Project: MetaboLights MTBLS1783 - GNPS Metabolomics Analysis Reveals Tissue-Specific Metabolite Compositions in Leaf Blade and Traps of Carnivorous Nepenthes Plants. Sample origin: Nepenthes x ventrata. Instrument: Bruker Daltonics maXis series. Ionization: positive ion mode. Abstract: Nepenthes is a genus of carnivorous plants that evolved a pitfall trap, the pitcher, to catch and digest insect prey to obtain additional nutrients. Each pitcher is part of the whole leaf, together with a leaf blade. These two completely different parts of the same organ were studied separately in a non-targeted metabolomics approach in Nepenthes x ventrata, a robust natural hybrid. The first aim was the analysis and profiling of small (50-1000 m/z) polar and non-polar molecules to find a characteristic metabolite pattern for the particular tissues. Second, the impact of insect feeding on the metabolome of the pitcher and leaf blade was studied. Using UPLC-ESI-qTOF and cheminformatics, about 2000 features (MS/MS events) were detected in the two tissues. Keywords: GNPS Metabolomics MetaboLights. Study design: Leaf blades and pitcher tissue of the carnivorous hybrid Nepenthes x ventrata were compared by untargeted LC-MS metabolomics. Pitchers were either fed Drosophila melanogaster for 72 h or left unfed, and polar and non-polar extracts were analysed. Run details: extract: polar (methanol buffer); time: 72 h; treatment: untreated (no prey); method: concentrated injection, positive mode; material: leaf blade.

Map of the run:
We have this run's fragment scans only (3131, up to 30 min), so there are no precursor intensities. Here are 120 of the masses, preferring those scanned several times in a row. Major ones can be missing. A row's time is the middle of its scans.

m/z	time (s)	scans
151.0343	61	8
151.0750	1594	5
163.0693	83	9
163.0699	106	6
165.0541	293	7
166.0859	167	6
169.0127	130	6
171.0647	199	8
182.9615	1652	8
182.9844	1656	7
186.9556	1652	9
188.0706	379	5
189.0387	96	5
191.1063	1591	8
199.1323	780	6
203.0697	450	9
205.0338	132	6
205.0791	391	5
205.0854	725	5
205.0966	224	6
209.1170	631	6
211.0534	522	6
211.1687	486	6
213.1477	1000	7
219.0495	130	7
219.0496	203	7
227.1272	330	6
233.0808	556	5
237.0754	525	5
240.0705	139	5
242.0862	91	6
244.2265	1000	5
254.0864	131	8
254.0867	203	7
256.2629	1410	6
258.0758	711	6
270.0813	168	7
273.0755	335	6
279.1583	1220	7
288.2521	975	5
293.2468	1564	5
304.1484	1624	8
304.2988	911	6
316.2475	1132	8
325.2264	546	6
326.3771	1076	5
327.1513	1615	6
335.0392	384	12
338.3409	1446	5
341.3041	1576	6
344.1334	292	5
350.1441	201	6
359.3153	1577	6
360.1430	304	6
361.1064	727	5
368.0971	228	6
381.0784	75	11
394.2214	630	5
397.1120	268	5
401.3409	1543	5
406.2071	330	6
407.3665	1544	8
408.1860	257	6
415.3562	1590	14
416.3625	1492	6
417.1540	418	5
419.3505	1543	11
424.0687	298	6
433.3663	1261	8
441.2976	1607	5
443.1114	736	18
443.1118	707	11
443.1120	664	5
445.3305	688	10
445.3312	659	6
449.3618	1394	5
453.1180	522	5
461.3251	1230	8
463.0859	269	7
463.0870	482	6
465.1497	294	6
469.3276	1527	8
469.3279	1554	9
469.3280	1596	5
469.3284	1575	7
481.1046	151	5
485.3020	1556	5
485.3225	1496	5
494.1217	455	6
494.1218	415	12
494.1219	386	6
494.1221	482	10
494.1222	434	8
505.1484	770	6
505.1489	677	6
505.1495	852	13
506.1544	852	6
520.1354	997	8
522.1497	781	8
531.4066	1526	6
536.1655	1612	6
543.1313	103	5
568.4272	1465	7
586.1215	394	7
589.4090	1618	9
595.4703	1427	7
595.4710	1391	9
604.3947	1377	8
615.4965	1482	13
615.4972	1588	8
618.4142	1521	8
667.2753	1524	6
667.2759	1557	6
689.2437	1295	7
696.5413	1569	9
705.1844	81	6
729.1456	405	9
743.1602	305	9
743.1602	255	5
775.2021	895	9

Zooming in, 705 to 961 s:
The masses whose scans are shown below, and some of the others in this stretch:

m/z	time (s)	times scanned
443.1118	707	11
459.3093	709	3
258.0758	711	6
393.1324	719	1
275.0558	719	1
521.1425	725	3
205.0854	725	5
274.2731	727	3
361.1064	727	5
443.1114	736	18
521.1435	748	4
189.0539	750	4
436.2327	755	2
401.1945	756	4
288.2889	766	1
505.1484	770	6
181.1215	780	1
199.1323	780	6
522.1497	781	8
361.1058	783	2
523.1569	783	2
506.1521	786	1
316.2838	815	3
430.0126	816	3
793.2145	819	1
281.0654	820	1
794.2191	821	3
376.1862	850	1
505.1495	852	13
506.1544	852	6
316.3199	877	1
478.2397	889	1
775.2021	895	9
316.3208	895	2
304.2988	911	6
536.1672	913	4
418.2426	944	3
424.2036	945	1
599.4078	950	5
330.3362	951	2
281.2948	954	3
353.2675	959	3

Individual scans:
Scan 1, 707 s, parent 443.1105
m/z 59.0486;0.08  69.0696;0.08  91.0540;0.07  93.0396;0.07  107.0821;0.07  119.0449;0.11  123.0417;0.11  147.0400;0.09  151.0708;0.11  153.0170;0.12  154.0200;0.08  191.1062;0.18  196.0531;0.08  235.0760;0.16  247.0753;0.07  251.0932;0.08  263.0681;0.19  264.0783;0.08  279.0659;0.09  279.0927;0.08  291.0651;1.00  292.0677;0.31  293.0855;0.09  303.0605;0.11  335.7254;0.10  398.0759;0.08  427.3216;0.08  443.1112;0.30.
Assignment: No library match. No formula scored well. By mass alone: 91.0540 C7H7+, 69.0696 C5H9+, 59.0486 C3H7O+.

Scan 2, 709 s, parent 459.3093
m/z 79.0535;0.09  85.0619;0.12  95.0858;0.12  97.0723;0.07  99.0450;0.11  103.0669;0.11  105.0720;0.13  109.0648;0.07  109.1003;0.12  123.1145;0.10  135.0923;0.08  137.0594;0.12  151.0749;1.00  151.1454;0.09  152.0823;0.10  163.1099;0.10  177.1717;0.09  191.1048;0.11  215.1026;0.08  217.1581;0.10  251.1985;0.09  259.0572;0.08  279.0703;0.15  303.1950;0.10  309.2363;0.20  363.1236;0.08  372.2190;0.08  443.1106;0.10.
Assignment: Assigned ions: 151.0749 C9H11O2+, 137.0594 C8H9O2+, 95.0858 C7H11+. The ion is C28H43O5+. Confidence 0.93.

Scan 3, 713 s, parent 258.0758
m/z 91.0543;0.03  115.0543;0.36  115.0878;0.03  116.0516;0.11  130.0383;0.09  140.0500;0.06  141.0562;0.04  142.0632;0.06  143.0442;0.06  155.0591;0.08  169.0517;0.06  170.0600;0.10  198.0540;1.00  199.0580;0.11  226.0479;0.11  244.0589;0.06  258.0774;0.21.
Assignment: Fragment formulas: 198.0540 C12H8NO2+, 115.0543 C9H7+. Likely formula C14H11NO4 ([M+H]+, ion C14H12NO4+). Confidence 0.95.

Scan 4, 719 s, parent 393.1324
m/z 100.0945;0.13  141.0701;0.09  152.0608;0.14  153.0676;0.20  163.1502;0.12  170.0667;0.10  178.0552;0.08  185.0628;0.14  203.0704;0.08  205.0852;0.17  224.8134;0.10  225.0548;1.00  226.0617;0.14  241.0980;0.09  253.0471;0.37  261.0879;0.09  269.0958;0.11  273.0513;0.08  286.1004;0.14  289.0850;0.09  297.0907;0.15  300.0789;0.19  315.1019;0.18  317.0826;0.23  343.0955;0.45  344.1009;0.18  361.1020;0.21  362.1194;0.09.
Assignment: Assigned ions: 343.0955 C22H15O4+, 315.1019 C21H15O3+, 297.0907 C21H13O2+, 269.0958 C20H13O+, 225.0548 C14H9O3+, 205.0852 C12H13O3+. Ion formula probably C23H21O6+. Confidence 0.81.

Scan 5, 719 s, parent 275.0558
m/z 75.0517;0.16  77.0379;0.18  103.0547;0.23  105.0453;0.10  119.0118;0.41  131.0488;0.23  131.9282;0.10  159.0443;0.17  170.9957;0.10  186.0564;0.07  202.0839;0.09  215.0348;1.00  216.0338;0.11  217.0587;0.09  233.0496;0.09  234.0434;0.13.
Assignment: Ion formula probably C14H11O6+. This scan alone may not settle the call.

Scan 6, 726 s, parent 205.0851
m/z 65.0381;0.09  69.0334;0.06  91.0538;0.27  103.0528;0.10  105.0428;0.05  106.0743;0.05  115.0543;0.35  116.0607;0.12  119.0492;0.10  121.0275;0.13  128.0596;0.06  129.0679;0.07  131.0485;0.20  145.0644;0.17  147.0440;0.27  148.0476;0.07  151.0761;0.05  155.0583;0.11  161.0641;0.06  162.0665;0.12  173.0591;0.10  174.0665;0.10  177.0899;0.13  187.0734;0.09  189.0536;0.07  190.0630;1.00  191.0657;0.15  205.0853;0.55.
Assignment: Peaks explained: 147.0440 C9H7O2+, 131.0485 C9H7O+, 115.0543 C9H7+, 91.0538 C7H7+. Likely formula C12H12O3 ([M+H]+, ion C12H13O3+). Confidence 0.97.
Structure candidates for C12H12O3 [M+H]+, most likely first:
- 6,8-dimethoxynaphthalen-1-ol, COc1cc(OC)c2c(O)cccc2c1 0.19
- something else 0.81

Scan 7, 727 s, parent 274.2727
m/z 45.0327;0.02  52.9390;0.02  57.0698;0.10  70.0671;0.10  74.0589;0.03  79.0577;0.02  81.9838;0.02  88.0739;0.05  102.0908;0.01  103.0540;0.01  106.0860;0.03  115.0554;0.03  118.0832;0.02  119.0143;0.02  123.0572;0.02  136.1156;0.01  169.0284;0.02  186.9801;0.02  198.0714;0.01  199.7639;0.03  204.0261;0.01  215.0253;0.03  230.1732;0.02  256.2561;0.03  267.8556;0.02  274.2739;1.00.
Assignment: Assigned product ions: 106.0860 C4H12NO2+, 74.0589 C3H8NO+, 57.0698 C4H9+. Likely formula C16H35NO2 ([M+H]+, ion C16H36NO2+).

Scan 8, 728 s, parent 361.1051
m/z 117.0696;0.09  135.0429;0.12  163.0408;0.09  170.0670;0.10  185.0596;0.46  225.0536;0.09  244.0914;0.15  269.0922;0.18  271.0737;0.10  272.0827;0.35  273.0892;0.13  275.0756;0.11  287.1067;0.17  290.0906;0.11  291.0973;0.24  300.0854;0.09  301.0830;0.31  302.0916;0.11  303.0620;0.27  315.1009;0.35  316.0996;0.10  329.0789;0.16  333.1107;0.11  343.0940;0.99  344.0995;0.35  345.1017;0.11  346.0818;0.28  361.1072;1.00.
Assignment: Peaks explained: 343.0940 C22H15O4+, 329.0789 C21H13O4+, 315.1009 C21H15O3+, 287.1067 C20H15O2+, 273.0892 C19H13O2+, 185.0596 C12H9O2+. Likely formula C22H16O5 ([M+H]+, ion C22H17O5+). Confidence 0.89.

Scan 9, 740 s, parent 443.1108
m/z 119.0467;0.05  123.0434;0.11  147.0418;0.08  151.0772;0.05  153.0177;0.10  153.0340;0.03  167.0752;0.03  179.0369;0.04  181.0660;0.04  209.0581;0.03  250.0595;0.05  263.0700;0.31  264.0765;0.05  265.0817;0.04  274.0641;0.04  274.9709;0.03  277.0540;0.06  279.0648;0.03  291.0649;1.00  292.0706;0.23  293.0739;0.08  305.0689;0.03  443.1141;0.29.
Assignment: Assigned product ions: 291.0649 C18H11O4+, 263.0700 C17H11O3+. Ion formula probably C26H19O7+. Confidence 0.53.

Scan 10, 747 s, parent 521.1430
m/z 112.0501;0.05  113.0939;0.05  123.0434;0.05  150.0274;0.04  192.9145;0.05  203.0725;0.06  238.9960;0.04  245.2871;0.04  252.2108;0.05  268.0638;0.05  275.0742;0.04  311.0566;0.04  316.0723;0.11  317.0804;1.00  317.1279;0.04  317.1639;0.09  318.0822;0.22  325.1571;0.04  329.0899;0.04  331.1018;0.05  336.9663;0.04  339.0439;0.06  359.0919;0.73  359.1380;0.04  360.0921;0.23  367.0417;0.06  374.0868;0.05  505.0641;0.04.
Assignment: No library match. No formula scored well. Neutral losses: C6H10O5 to 359.0919. By mass alone: 112.0501 C4H6N3O+.

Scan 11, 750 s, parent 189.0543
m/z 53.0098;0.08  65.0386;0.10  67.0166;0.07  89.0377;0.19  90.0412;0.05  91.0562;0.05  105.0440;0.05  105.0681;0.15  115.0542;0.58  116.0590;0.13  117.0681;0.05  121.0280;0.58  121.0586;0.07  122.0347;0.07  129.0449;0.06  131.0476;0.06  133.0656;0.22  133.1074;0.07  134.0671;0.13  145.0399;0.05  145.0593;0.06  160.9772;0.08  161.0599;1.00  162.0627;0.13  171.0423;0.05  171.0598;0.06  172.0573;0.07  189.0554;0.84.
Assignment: Tentatively Plumbagin, CC1=CC(=O)c2c(O)cccc2C1=O or a related isomer (C11H8O3, [M+H]+). This scan alone may not settle the call. Confidence 0.50.
Structure candidates for C11H8O3 [M+H]+, most likely first:
- Plumbagin, CC1=CC(=O)c2c(O)cccc2C1=O 0.30
- Isoplumbagin, CC1=CC(=O)c2cccc(O)c2C1=O 0.06
- something else 0.64

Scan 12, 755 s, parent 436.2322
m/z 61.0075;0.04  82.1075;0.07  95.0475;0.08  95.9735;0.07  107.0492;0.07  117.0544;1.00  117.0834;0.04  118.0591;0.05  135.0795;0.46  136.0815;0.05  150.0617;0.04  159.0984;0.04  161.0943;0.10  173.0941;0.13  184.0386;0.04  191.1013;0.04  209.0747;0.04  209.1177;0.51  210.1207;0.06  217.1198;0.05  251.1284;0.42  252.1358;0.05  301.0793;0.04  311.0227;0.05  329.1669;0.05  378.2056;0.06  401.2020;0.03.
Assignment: Peaks explained: 209.1177 C12H17O3+, 135.0795 C9H11O+, 117.0544 C5H9O3+. Likely formula C23H30O7 ([M+NH4]+, ion C23H34NO7+). Confidence 0.95. Class: Benzene and substituted derivatives.
Structure candidates for C23H30O7 [M+NH4]+, most likely first:
- CC(=O)OCC(O)COc1ccc(C(C)(C)c2ccc(OCC(O)CO)cc2)cc1 (in silico) 0.20
- CC(=O)OC(CO)COc1ccc(C(C)(C)c2ccc(OCC(O)CO)cc2)cc1 (in silico) 0.04
- something else 0.76

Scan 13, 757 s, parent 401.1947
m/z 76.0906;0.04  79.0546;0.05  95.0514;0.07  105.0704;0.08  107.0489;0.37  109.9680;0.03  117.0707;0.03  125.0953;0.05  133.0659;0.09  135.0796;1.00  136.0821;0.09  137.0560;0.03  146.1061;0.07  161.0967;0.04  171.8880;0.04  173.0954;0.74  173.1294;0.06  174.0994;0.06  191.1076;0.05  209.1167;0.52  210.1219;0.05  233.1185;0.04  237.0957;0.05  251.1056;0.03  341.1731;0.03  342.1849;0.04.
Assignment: Comes out with scan 12, and the two masses fit one molecule, C23H30O7, as [M+NH4]+ there and [M+H-H2O]+ here. That would make the ion C23H29O6+.

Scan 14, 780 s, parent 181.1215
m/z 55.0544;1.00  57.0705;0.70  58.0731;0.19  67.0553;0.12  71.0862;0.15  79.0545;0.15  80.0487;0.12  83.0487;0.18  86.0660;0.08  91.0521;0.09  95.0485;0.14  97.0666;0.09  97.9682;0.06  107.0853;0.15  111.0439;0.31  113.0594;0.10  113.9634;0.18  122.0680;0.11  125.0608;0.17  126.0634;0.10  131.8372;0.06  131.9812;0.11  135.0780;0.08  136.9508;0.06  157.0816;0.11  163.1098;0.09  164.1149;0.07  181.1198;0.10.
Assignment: Peaks explained: 111.0439 C6H7O2+, 107.0853 C8H11+, 83.0487 C5H7O+, 71.0862 C5H11+, 57.0705 C4H9+, 55.0544 C4H7+. Likely formula C11H16O2 ([M+H]+, ion C11H17O2+). Confidence 0.72.
Structure candidates for C11H16O2 [M+H]+, most likely first:
- 2-tert-butyl-4-hydroxy-4-methylcyclohexa-2,5-dien-1-one, CC1(O)C=CC(=O)C(C(C)(C)C)=C1 0.14
- something else 0.86

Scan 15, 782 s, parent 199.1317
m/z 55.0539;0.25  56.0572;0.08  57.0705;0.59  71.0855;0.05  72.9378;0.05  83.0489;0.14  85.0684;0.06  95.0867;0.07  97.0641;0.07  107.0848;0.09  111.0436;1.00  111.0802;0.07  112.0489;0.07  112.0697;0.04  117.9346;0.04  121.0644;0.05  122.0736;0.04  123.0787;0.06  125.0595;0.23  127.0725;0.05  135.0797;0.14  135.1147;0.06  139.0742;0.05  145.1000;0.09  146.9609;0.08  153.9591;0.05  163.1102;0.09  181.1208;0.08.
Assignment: Fragments: 135.0797 C9H11O+, 125.0595 C7H9O2+, 111.0436 C6H7O2+, 83.0489 C5H7O+, 57.0705 C4H9+, 55.0539 C4H7+. The ion is C11H19O3+. Confidence 1.00.

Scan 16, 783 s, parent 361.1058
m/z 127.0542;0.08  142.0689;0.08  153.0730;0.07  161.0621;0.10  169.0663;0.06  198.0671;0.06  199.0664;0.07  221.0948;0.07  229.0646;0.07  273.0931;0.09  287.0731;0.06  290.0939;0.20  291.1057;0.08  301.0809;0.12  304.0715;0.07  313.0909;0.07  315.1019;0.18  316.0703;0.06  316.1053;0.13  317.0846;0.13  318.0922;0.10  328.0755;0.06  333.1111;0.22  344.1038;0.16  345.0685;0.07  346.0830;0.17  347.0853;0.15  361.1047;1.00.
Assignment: Fragment formulas: 333.1111 C21H17O4+, 315.1019 C21H15O3+, 221.0948 C16H13O+, 127.0542 C10H7+. The ion is C22H17O5+.

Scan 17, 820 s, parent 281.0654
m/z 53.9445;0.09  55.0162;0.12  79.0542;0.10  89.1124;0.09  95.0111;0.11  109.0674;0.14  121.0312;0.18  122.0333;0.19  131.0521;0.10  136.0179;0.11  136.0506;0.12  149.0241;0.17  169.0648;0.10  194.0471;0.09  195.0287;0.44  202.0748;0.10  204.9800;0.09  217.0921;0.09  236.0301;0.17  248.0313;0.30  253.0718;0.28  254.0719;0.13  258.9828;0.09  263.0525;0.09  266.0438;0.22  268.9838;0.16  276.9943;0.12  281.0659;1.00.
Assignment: The ion is C13H13O7+. This scan alone may not settle the call.

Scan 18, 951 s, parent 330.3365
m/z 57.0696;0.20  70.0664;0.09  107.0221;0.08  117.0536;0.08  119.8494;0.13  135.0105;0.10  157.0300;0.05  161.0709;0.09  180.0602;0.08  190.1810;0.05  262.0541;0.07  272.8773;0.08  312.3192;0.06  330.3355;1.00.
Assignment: Ion formula probably C20H44NO2+.

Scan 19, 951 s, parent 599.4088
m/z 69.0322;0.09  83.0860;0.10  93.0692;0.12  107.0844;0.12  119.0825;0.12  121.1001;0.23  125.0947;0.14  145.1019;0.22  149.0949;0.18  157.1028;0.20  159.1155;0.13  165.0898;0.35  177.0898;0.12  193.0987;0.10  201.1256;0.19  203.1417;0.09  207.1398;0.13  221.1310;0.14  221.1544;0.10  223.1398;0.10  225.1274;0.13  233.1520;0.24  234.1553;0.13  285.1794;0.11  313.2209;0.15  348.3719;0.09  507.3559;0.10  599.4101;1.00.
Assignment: Assigned ions: 233.1520 C15H21O2+, 165.0898 C10H13O2+, 121.1001 C9H13+. Ion formula probably C40H55O4+. Confidence 0.60. Class: Prenol lipids.

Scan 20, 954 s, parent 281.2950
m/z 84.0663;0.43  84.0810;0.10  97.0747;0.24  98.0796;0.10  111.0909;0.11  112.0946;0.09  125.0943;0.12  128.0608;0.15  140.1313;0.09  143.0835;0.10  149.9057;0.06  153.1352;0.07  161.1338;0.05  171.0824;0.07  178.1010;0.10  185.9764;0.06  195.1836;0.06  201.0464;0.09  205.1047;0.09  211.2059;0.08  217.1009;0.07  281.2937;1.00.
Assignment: The ion is C18H37N2+. This scan alone may not settle the call.

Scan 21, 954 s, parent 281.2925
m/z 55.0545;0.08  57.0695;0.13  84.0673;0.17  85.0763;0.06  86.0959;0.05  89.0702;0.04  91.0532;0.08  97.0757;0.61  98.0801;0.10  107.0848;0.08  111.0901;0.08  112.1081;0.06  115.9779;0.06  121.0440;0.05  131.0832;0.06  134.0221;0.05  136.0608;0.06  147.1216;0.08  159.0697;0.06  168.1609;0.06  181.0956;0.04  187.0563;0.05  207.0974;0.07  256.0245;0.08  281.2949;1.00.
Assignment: Likely formula C18H36N2 ([M+H]+, ion C18H37N2+). This scan alone may not settle the call. Confidence 0.71.
Structure candidates for C18H36N2 [M+H]+, most likely first:
- 2-pentadecyl-4,5-dihydro-1H-imidazole, CCCCCCCCCCCCCCCC1=NCCN1 0.30
- something else 0.70

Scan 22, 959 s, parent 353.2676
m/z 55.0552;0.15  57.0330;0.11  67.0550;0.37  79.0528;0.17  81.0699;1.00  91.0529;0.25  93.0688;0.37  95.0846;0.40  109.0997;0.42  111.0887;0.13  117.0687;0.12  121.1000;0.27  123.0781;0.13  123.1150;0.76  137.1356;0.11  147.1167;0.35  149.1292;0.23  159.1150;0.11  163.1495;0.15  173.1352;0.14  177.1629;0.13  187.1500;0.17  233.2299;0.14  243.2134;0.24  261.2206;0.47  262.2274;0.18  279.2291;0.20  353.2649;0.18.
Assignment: Peaks explained: 261.2206 C18H29O+, 81.0699 C6H9+. The ion is C21H37O4+.

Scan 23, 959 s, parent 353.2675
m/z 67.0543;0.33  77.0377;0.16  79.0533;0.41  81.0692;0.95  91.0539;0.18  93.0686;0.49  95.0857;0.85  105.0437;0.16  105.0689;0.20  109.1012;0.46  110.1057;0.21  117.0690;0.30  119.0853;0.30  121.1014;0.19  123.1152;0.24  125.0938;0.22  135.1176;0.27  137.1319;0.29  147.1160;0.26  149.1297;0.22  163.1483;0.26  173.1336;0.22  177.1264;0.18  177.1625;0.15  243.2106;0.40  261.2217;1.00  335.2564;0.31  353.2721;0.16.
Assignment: Assigned ions: 261.2217 C18H29O+, 95.0857 C7H11+, 81.0692 C6H9+. Probably MG 18:3, C21H36O4, as [M+H]+. Confidence 0.90.

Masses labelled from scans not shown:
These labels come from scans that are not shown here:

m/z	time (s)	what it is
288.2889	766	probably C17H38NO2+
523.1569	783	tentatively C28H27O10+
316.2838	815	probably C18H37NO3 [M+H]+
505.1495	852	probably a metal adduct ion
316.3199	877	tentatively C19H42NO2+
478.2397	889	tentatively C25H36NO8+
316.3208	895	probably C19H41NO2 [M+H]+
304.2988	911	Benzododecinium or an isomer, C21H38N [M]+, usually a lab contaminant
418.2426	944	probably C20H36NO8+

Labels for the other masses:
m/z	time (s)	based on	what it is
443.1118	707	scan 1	not assigned
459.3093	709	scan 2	C28H43O5+
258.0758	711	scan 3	probably C14H11NO4 [M+H]+
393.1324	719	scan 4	tentatively C23H21O6+
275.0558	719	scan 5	tentatively C14H11O6+
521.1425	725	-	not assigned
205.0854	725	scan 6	probably C12H12O3 [M+H]+
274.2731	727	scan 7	probably C16H35NO2 [M+H]+
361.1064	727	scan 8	probably C22H16O5 [M+H]+
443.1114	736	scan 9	tentatively C26H19O7+
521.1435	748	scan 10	not assigned
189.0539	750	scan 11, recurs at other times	tentatively Plumbagin or an isomer, C11H8O3 [M+H]+ (perhaps background, or a peak's tail)
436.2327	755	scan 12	probably C23H30O7 [M+NH4]+
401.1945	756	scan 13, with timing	probably [M+H-H2O]+ of the molecule that gives 436.2327 (C23H30O7)
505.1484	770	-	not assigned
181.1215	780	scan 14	probably C11H16O2 [M+H]+
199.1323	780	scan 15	C11H19O3+
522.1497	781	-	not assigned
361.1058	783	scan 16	probably C22H17O5+
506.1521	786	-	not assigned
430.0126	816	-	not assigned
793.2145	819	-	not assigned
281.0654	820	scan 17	probably C13H13O7+
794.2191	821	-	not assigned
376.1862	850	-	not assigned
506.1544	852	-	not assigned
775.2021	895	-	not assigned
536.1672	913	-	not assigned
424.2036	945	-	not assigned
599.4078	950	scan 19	tentatively C40H55O4+
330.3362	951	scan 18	tentatively C20H44NO2+
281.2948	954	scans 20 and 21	probably C18H36N2 [M+H]+
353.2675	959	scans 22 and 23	likely MG 18:3, C21H36O4 [M+H]+

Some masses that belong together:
- At 755 s, 2 masses probably come from one molecule, C23H30O7: 436.2327 [M+NH4]+ and 401.1945 [M+H-H2O]+.